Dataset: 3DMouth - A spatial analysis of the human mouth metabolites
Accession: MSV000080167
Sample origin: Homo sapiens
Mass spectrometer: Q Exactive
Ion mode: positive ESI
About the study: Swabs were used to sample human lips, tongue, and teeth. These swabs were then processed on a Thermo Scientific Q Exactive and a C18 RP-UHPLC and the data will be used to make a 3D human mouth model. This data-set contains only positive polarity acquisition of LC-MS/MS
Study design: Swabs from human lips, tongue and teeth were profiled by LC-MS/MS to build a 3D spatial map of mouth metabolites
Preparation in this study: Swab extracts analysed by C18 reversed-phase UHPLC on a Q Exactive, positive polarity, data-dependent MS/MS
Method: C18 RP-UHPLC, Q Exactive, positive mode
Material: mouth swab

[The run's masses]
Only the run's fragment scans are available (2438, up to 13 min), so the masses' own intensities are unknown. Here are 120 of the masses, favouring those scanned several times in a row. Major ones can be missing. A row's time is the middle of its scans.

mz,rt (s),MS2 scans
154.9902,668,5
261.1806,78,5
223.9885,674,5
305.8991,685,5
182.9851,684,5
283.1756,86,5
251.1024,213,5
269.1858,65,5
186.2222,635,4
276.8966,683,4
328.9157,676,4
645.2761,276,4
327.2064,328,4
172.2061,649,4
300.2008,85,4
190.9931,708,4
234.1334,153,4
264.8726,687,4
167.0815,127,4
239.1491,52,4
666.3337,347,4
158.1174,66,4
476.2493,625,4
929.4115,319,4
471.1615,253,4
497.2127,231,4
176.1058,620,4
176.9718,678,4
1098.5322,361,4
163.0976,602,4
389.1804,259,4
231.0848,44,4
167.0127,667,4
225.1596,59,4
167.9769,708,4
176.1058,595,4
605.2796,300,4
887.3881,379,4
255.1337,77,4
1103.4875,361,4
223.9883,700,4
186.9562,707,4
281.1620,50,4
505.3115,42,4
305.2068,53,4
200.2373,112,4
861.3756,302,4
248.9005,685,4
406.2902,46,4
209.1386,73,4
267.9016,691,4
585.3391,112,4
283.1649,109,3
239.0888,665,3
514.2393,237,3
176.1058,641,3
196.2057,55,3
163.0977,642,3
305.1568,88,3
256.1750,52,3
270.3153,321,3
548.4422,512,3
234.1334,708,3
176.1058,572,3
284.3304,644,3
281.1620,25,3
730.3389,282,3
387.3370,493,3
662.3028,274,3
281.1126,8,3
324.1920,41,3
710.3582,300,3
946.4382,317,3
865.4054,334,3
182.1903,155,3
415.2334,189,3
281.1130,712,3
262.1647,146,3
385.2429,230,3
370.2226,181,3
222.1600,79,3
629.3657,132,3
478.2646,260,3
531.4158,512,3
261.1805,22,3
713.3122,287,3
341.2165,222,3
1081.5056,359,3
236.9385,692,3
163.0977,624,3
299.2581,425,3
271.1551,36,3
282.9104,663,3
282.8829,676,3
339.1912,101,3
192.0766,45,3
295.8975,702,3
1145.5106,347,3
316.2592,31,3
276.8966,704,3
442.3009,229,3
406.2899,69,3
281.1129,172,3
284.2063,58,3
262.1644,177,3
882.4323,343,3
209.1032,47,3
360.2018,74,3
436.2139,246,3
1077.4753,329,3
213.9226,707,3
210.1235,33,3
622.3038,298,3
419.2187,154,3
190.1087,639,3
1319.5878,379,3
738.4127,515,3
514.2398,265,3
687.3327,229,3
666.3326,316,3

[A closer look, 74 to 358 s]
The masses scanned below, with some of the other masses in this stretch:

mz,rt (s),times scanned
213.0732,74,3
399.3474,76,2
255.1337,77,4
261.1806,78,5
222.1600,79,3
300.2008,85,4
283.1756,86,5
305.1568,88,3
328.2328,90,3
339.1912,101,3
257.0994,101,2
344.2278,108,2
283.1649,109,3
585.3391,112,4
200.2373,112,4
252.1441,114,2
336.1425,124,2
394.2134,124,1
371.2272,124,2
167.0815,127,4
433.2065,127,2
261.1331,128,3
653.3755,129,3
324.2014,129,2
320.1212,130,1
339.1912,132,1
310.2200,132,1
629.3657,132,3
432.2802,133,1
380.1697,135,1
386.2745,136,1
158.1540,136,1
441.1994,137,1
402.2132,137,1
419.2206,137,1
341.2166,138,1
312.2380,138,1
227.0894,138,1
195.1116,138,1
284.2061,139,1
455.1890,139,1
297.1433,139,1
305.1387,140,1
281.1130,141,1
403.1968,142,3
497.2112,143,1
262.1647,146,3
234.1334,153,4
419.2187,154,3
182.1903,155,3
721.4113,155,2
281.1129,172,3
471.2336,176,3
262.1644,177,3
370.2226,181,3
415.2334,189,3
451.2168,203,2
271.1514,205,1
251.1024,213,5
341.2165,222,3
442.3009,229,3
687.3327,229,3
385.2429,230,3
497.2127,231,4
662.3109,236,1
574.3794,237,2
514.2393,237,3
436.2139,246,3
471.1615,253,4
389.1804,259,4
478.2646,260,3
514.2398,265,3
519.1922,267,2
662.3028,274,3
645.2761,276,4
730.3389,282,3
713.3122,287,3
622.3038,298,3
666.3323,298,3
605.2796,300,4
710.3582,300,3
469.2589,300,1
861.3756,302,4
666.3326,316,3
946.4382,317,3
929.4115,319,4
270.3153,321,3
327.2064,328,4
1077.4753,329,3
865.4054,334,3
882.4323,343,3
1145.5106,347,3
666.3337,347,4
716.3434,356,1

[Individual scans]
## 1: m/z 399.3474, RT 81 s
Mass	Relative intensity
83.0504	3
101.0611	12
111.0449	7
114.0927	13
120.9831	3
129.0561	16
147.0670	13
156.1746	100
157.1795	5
Ion formula probably C24H47O4+. The call may need more than this one scan. Much of the strong signal is not assigned to this ion.

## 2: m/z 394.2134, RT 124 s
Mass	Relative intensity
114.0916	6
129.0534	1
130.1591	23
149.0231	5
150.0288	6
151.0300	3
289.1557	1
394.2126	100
Candidate ion formulas, none certain: C23H28N3O3+ 0.63. If right, neutral C23H27N3O3, [M+H]+. Assuming C23H28N3O3+: peaks explained: 289.1557 C16H21N2O3+, 150.0288 C6H4N3O2+, 149.0231 C8H5O3+, 130.1591 C8H20N+, 114.0916 C6H12NO+. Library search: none.

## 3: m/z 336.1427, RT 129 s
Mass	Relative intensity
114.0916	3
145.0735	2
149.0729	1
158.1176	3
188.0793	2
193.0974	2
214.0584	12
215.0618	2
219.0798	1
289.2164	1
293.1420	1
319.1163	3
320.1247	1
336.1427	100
Likely formula C16H19N5O2 ([M+Na]+, ion C16H19N5NaO2+). Estimated probability 0.89.
Fragment ions:
  114.0916: C6H12NO+
  149.0729: C8H9N2O+ loss of C8H10N3NaO
  158.1176: C8H16NO2+ loss of C8H3N4Na
  188.0793: C8H11N3NaO+ loss of C8H8N2O
  214.0584: C9H9N3NaO2+ loss of C7H10N2
  319.1163: C16H16N4NaO2+ loss of NH3
  336.1427: precursor

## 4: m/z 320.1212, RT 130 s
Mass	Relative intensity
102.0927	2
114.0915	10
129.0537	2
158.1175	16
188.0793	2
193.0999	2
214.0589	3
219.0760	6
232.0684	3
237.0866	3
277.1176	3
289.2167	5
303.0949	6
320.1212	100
Likely formula C13H19N3O5 ([M+Na]+, ion C13H19N3NaO5+). Estimated probability 0.76.
Fragment ions:
  102.0927: C5H12NO+
  114.0915: C6H12NO+
  158.1175: C8H16NO2+ loss of C5H3N2NaO3
  188.0793: C8H11N3NaO+ loss of C5H8O4
  214.0589: C9H9N3NaO2+ loss of C4H10O3
  232.0684: C9H11N3NaO3+ loss of C4H8O2
  277.1176: C12H18N2NaO4+ loss of HNCO
  303.0949: C13H16N2NaO5+ loss of NH3
  320.1212: precursor

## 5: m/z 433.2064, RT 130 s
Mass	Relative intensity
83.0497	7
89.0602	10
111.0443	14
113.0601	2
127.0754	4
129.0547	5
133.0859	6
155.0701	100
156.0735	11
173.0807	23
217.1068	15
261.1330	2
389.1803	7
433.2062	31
Tentatively 1,4,7,14,17,20-hexaoxacyclohexacosane-8,13,21,26-tetrone, O=C1CCCCC(=O)OCCOCCOC(=O)CCCCC(=O)OCCOCCO1 (C20H32O10, [M+H]+). Estimated probability 0.67. Likely class: Carboxylic acids and derivatives.
Fragment ions:
  83.0497: C5H7O+
  89.0602: C4H9O2+
  111.0443: C6H7O2+
  127.0754: C7H11O2+
  129.0547: C6H9O3+
  133.0859: C6H13O3+
  173.0807: C8H13O4+
  217.1068: C10H17O5+
  389.1803: C18H29O9+ loss of C2H4O
  433.2062: precursor
Candidates for C20H32O10 [M+H]+, with the chance of each:
  67% 1,4,7,14,17,20-hexaoxacyclohexacosane-8,13,21,26-tetrone, O=C1CCCCC(=O)OCCOCCOC(=O)CCCCC(=O)OCCOCCO1
  33% other

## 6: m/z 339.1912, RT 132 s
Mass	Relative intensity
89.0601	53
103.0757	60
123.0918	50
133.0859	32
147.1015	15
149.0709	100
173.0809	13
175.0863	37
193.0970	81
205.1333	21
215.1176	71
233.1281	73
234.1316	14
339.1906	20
Likely formula C17H26N2O5 ([M+H]+, ion C17H27N2O5+). Estimated probability 0.78.
Fragment ions:
  103.0757: C5H11O2+
  123.0918: C7H11N2+
  147.1015: C7H15O3+ loss of C10H12N2O2
  149.0709: C8H9N2O+ loss of C9H18O4
  173.0809: C8H13O4+ loss of C9H14N2O
  175.0863: C10H11N2O+ loss of C7H16O4
  193.0970: C10H13N2O2+ loss of C7H14O3
  205.1333: C12H17N2O+ loss of C5H10O4
  233.1281: C13H17N2O2+ loss of C4H10O3
  339.1906: precursor

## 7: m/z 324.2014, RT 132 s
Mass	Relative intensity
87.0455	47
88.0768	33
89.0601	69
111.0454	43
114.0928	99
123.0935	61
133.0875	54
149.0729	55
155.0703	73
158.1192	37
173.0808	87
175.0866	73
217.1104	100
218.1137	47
Ion formula C14H30NO7+; adduct and structure open. Estimated probability 0.97.
Fragment ions:
  87.0455: C4H7O2+
  89.0601: C4H9O2+
  111.0454: C6H7O2+
  133.0875: C6H13O3+ loss of C8H17NO4
  158.1192: C8H16NO2+ loss of C6H14O5
  173.0808: C8H13O4+

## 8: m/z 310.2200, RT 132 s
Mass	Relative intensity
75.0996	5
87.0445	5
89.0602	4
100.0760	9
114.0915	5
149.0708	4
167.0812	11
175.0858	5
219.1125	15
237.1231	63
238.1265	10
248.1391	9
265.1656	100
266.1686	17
Candidate ion formulas, none certain: C14H32NO6+ 0.14. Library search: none.

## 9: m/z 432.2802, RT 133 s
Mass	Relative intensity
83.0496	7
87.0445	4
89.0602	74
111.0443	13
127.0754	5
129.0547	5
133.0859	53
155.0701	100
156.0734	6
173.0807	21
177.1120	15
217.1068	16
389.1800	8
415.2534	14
Tentatively Nonaethylene glycol, OCCOCCOCCOCCOCCOCCOCCOCCOCCO (C18H38O10, [M+NH4]+). Estimated probability 0.59.
Fragment ions:
  83.0496: C5H7O+
  87.0445: C4H7O2+
  89.0602: C4H9O2+
  111.0443: C6H7O2+
  127.0754: C7H11O2+
  129.0547: C6H9O3+
  133.0859: C6H13O3+
  173.0807: C8H13O4+
  177.1120: C8H17O4+
  217.1068: C10H17O5+
  415.2534: C18H39O10+ loss of NH3
Candidates for C18H38O10 [M+NH4]+, with the chance of each:
  59% Nonaethylene glycol, OCCOCCOCCOCCOCCOCCOCCOCCOCCO
  41% other

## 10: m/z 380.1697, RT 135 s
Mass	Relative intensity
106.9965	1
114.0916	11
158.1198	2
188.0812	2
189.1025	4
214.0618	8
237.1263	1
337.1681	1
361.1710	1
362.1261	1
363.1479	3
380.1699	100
Ion formula probably C18H23N5NaO3+. Estimated probability 0.67.
Fragment ions:
  114.0916: C6H12NO+
  189.1025: C11H13N2O+ loss of C7H10N3NaO2
  380.1699: precursor

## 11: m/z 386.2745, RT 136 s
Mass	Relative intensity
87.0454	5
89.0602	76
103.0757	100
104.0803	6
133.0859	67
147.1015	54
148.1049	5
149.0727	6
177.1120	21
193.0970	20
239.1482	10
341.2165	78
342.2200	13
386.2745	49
Ion formula probably C17H40NO8+. Estimated probability 0.59.
Fragment ions:
  87.0454: C4H7O2+
  89.0602: C4H9O2+
  103.0757: C5H11O2+
  133.0859: C6H13O3+
  147.1015: C7H15O3+
  177.1120: C8H17O4+
  239.1482: C10H23O6+ loss of C7H17NO2
  341.2165: C15H33O8+ loss of C2H7N
  386.2745: precursor

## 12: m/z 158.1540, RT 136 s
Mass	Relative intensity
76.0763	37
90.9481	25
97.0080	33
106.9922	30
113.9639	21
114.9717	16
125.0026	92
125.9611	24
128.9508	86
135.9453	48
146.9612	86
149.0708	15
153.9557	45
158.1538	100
Likely formula C9H19NO ([M+H]+, ion C9H20NO+). Much of the strong signal is not assigned to this ion.

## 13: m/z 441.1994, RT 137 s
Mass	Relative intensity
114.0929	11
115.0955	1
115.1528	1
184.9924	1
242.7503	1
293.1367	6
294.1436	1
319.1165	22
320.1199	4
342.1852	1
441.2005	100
Tentatively Cc1ccc(NC(=O)NC(C)c2ccccn2)cc1NC(=O)NC(C)c1ccccn1 or a related isomer (C23H26N6O2, [M+Na]+). Estimated probability 0.51. Likely class: Benzene and substituted derivatives. Another ion of the same compound would help confirm this.
Fragment ions:
  114.0929: C6H12NO+
  293.1367: C15H18N4NaO+ loss of C8H8N2O
  441.2005: precursor

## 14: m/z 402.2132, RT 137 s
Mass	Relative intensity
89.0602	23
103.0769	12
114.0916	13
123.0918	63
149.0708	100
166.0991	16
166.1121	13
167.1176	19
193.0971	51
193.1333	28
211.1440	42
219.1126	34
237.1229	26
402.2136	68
Low-mass fragments fit 103.0769 C5H11O2+, 89.0602 C4H9O2+. Often a marker: 89.0602 (polyethylene glycol unit); isomers are possible. No formula scored well. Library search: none.

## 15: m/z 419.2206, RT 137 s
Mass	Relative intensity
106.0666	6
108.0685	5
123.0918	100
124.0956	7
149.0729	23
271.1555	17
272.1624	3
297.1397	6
Comes out with scan 13, and the two masses fit one molecule, C23H26N6O2, as [M+Na]+ there and [M+H]+ here. Tentatively Cc1ccc(NC(=O)NC(C)c2ccccn2)cc1NC(=O)NC(C)c1ccccn1 or a related isomer (C23H26N6O2, [M+H]+). Estimated probability 0.51. Likely class: Benzene and substituted derivatives.
Fragment ions:
  106.0666: C7H8N+
  123.0918: C7H11N2+
  271.1555: C15H19N4O+ loss of C8H8N2O
  297.1397: C21H17N2+ loss of C2H10N4O2

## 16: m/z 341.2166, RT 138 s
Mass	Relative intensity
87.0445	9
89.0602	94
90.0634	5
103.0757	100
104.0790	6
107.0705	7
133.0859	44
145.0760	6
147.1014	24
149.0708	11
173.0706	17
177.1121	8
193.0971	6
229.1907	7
Tentatively COCCOCCOCCOCCOCCOCCOCCO or a related isomer (C15H32O8, [M+H]+). Estimated probability 0.52. Likely class: Organooxygen compounds.
Fragment ions:
  87.0445: C4H7O2+
  89.0602: C4H9O2+
  103.0757: C5H11O2+
  107.0705: C4H11O3+
  133.0859: C6H13O3+
  147.1014: C7H15O3+ loss of C8H18O5
  177.1121: C8H17O4+ loss of C7H16O4
Candidates for C15H32O8 [M+H]+, with the chance of each:
  40% COCCOCCOCCOCCOCCOCCOCCO
  60% other

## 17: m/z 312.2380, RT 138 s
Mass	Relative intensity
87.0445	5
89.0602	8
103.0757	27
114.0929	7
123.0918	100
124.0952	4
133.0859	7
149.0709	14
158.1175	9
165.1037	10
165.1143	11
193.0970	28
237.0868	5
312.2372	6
Low-mass fragments fit 114.0929 C6H12NO+, 89.0602 C4H9O2+. No formula scored well. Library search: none.

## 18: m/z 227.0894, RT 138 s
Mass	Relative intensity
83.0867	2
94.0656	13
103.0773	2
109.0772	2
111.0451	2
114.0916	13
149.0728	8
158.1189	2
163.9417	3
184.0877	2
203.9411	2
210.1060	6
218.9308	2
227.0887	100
Low-mass fragments fit 109.0772 C6H9N2+, 94.0656 C6H8N+, 83.0867 C6H11+. No formula scored well. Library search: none.

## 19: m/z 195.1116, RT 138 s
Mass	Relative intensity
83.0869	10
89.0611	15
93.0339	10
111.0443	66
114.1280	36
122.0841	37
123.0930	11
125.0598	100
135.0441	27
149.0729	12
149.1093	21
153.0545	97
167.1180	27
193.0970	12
Precursor loses CO to 167.1180. Low-mass fragments fit 123.0930 C7H11N2+, 114.1280 C7H16N+, 89.0611 C4H9O2+, 83.0869 C6H11+. Often a marker: 89.0611 (polyethylene glycol unit); isomers are possible. No formula scored well. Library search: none.

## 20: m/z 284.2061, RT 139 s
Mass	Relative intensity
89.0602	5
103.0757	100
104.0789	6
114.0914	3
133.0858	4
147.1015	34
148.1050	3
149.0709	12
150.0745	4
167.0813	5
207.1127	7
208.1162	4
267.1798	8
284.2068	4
Likely 2,5,8,11,14,17-Hexaoxaoctadecane, COCCOCCOCCOCCOCCOC (C12H26O6, [M+NH4]+). Estimated probability 0.81.
Fragment ions:
  89.0602: C4H9O2+ from *COCCOC
  103.0757: C5H11O2+ from *CCOCCOC
  133.0858: C6H13O3+ from *COCCOCCOC
  147.1015: C7H15O3+ from *CCOCCOCCOC
  267.1798: C12H27O6+ loss of NH3
  284.2068: precursor
Candidates for C12H26O6 [M+NH4]+, with the chance of each:
  81% 2,5,8,11,14,17-Hexaoxaoctadecane, COCCOCCOCCOCCOCCOC
  19% other

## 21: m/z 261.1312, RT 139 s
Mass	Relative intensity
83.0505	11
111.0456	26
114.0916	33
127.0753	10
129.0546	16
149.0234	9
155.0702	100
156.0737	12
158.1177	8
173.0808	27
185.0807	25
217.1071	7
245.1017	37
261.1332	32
Ion formula probably C12H21O6+. Possibly formed in the source. Estimated probability 0.71.
Fragment ions:
  83.0505: C5H7O+ loss of C7H14O5
  111.0456: C6H7O2+ loss of C6H14O4
  127.0753: C7H11O2+ loss of C5H10O4
  129.0546: C6H9O3+ loss of C6H12O3
  173.0808: C8H13O4+ loss of C4H8O2
  185.0807: C9H13O4+ loss of C3H8O2
  217.1071: C10H17O5+ loss of C2H4O
  245.1017: C11H17O6+ loss of CH4
  261.1332: precursor

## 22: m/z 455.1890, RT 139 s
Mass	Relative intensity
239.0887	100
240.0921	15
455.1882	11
Ion formula probably C20H32NaO10+. Another ion of the same compound would help confirm this. Estimated probability 0.84.
Fragment ions:
  239.0887: C10H16NaO5+
  455.1882: precursor

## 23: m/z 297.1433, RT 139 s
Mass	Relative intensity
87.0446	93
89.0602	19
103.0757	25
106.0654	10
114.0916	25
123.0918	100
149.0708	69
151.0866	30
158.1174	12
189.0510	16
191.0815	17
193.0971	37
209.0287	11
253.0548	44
Precursor loses C6H10O4 to 151.0866. Low-mass fragments fit 106.0654 C7H8N+, 89.0602 C4H9O2+, 87.0446 C4H7O2+. Often a marker: 89.0602 (polyethylene glycol unit); isomers are possible. Candidate ion formulas, none certain: C14H21N2O5+ 0.09. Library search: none.

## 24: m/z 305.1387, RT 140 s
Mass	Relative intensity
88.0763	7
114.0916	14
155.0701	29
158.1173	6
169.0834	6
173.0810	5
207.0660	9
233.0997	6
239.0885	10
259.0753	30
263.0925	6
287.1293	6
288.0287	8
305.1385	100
Precursor loses H2O to 287.1293, C3H6 to 263.0925. Low-mass fragments fit 88.0763 C4H10NO+. No formula scored well. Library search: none.

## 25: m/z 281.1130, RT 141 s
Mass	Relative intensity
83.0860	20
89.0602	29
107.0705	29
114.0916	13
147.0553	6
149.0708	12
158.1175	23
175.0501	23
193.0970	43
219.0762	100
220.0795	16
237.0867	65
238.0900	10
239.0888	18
Precursor loses C5H8O4 to 149.0708. Low-mass fragments fit 107.0705 C4H11O3+, 89.0602 C4H9O2+, 83.0860 C6H11+. Often a marker: 89.0602 (polyethylene glycol unit); isomers are possible. Candidate ion formulas, none certain: C13H17N2O5+ 0.36. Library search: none.

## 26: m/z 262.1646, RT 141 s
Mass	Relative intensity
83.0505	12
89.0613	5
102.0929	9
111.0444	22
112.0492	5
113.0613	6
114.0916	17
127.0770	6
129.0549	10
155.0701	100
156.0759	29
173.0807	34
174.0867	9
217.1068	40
Ion formula probably C12H24NO5+. This scan alone may not settle the call.

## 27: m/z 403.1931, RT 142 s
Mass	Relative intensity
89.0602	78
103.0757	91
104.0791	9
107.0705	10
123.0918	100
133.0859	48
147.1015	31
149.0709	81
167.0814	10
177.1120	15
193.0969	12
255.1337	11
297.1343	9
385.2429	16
Low-mass fragments fit 107.0705 C4H11O3+, 89.0602 C4H9O2+. Often a marker: 89.0602 (polyethylene glycol unit); isomers are possible. No formula scored well. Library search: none.

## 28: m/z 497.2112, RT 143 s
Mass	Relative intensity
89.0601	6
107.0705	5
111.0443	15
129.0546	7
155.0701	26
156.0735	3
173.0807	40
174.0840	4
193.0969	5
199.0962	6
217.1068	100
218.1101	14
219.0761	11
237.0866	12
Probably not a sample metabolite as such: magnesium adduct ion, MgC17H37N4O9S+. This scan alone may not settle the call. Estimated probability 0.73.

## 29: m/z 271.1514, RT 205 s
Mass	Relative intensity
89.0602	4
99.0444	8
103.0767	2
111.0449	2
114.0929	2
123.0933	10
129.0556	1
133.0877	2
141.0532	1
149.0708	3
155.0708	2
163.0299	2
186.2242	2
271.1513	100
Low-mass fragments fit 123.0933 C7H11N2+, 114.0929 C6H12NO+, 103.0767 C5H11O2+, 89.0602 C4H9O2+. Often a marker: 89.0602 (polyethylene glycol unit); isomers are possible. Candidate ion formulas, none certain: C10H19N6O3+ 0.13. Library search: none.

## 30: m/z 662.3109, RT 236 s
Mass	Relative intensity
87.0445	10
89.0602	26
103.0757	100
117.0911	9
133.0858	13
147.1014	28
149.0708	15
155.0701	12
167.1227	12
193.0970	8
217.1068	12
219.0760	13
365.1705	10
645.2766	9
Low-mass fragments fit 89.0602 C4H9O2+, 87.0445 C4H7O2+. Often a marker: 89.0602 (polyethylene glycol unit); isomers are possible. No formula scored well. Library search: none.

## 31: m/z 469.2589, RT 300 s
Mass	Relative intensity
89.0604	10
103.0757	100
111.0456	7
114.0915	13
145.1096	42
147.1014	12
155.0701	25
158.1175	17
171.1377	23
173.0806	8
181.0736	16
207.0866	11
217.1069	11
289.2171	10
Low-mass fragments fit 111.0456 C6H7O2+, 89.0604 C4H9O2+. No formula scored well. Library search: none.

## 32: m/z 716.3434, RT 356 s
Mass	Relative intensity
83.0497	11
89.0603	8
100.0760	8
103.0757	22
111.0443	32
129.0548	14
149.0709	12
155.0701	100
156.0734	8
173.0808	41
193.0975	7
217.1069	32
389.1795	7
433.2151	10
Low-mass fragments fit 89.0603 C4H9O2+. No formula scored well. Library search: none.

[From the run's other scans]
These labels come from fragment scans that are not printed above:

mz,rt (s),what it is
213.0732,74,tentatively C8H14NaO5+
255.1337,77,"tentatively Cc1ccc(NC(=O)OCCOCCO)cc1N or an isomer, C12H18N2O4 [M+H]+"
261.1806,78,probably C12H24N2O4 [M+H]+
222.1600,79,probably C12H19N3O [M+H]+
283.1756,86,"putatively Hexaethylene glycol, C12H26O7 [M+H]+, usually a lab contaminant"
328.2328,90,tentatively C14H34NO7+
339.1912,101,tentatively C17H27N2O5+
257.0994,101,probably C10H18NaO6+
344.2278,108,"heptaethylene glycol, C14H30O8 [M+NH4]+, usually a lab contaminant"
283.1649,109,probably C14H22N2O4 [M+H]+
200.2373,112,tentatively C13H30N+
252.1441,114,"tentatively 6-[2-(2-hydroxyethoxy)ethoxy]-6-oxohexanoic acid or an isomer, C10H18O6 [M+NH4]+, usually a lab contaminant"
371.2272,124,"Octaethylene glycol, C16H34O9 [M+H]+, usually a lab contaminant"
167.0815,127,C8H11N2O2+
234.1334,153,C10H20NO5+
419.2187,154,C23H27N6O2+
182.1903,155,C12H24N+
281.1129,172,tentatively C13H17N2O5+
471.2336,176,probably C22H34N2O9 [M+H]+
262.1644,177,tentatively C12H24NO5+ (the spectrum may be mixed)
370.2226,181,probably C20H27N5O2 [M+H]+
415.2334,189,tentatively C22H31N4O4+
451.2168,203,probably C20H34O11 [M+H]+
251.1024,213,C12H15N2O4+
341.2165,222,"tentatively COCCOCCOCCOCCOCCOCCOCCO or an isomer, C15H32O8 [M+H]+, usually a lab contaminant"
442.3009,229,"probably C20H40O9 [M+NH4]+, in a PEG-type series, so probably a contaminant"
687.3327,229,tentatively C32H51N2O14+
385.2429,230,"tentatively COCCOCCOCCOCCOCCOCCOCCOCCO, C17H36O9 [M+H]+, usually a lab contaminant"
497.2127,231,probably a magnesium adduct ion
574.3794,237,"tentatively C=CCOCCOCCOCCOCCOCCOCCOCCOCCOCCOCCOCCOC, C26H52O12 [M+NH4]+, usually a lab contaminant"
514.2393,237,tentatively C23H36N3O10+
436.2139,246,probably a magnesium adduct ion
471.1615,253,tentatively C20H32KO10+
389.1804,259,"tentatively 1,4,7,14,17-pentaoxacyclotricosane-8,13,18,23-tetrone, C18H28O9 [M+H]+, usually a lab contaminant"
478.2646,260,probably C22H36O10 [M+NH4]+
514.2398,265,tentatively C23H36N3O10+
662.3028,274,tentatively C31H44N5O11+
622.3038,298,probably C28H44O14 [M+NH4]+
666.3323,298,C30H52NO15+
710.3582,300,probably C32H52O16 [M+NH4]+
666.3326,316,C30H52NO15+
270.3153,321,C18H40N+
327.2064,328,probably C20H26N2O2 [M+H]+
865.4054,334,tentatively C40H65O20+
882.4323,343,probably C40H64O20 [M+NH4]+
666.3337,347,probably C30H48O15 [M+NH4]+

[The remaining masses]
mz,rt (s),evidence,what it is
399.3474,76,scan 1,tentatively C24H47O4+ (the spectrum may be mixed)
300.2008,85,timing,"probably [M+NH4]+ of the molecule that gives 283.1756 (putatively Hexaethylene glycol), usually a lab contaminant"
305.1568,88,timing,"probably [M+Na]+ of the molecule that gives 283.1756 (putatively Hexaethylene glycol), usually a lab contaminant"
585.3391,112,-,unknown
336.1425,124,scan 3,probably C16H19N5O2 [M+Na]+
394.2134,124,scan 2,unknown
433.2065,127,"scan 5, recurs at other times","tentatively 1,4,7,14,17,20-hexaoxacyclohexacosane-8,13,21,26-tetrone, C20H32O10 [M+H]+, usually a lab contaminant (perhaps background, or a peak's tail)"
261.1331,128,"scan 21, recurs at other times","tentatively C12H21O6+ (perhaps background, or a peak's tail)"
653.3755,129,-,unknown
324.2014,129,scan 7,C14H30NO7+
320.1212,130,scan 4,probably C13H19N3O5 [M+Na]+
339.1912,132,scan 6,probably C17H26N2O5 [M+H]+
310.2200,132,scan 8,unknown
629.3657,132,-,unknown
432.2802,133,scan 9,"tentatively Nonaethylene glycol, C18H38O10 [M+NH4]+, usually a lab contaminant"
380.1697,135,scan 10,tentatively C18H23N5NaO3+
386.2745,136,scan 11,tentatively C17H40NO8+
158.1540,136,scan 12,probably C9H19NO [M+H]+ (the spectrum may be mixed)
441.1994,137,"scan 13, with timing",probably [M+Na]+ of the molecule that gives 419.2206 (C23H26N6O2)
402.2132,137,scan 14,unknown
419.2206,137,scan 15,"tentatively Cc1ccc(NC(=O)NC(C)c2ccccn2)cc1NC(=O)NC(C)c1ccccn1 or an isomer, C23H26N6O2 [M+H]+"
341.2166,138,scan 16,"tentatively COCCOCCOCCOCCOCCOCCOCCO or an isomer, C15H32O8 [M+H]+, usually a lab contaminant"
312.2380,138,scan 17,unknown
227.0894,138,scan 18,unknown
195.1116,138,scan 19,unknown
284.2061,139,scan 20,"likely 2,5,8,11,14,17-Hexaoxaoctadecane, C12H26O6 [M+NH4]+, usually a lab contaminant"
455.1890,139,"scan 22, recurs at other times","tentatively C20H32NaO10+ (perhaps background, or a peak's tail)"
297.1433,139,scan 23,unknown
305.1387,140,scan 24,unknown
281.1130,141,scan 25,unknown
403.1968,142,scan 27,unknown
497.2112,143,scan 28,probably a magnesium adduct ion
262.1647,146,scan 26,tentatively C12H24NO5+
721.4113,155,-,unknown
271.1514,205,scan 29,unknown
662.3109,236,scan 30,unknown
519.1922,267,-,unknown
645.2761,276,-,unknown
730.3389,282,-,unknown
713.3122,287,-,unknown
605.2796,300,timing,probably [M+H]+ of the molecule that gives 622.3038 (C28H44O14)
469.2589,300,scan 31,unknown
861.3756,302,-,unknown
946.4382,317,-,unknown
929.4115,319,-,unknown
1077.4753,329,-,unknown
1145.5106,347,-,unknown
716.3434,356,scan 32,unknown

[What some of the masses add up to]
- At 86 s, 3 masses probably come from one molecule, putatively Hexaethylene glycol (C12H26O7), usually a lab contaminant: 283.1756 [M+H]+, 305.1568 [M+Na]+ and 300.2008 [M+NH4]+.
- At 137 s, 2 masses probably come from one molecule, tentatively Cc1ccc(NC(=O)NC(C)c2ccccn2)cc1NC(=O)NC(C)c1ccccn1 or an isomer (C23H26N6O2): 419.2206 [M+H]+ and 441.1994 [M+Na]+.
- At 298 s, 2 masses probably come from one molecule, C28H44O14: 622.3038 [M+NH4]+ and 605.2796 [M+H]+.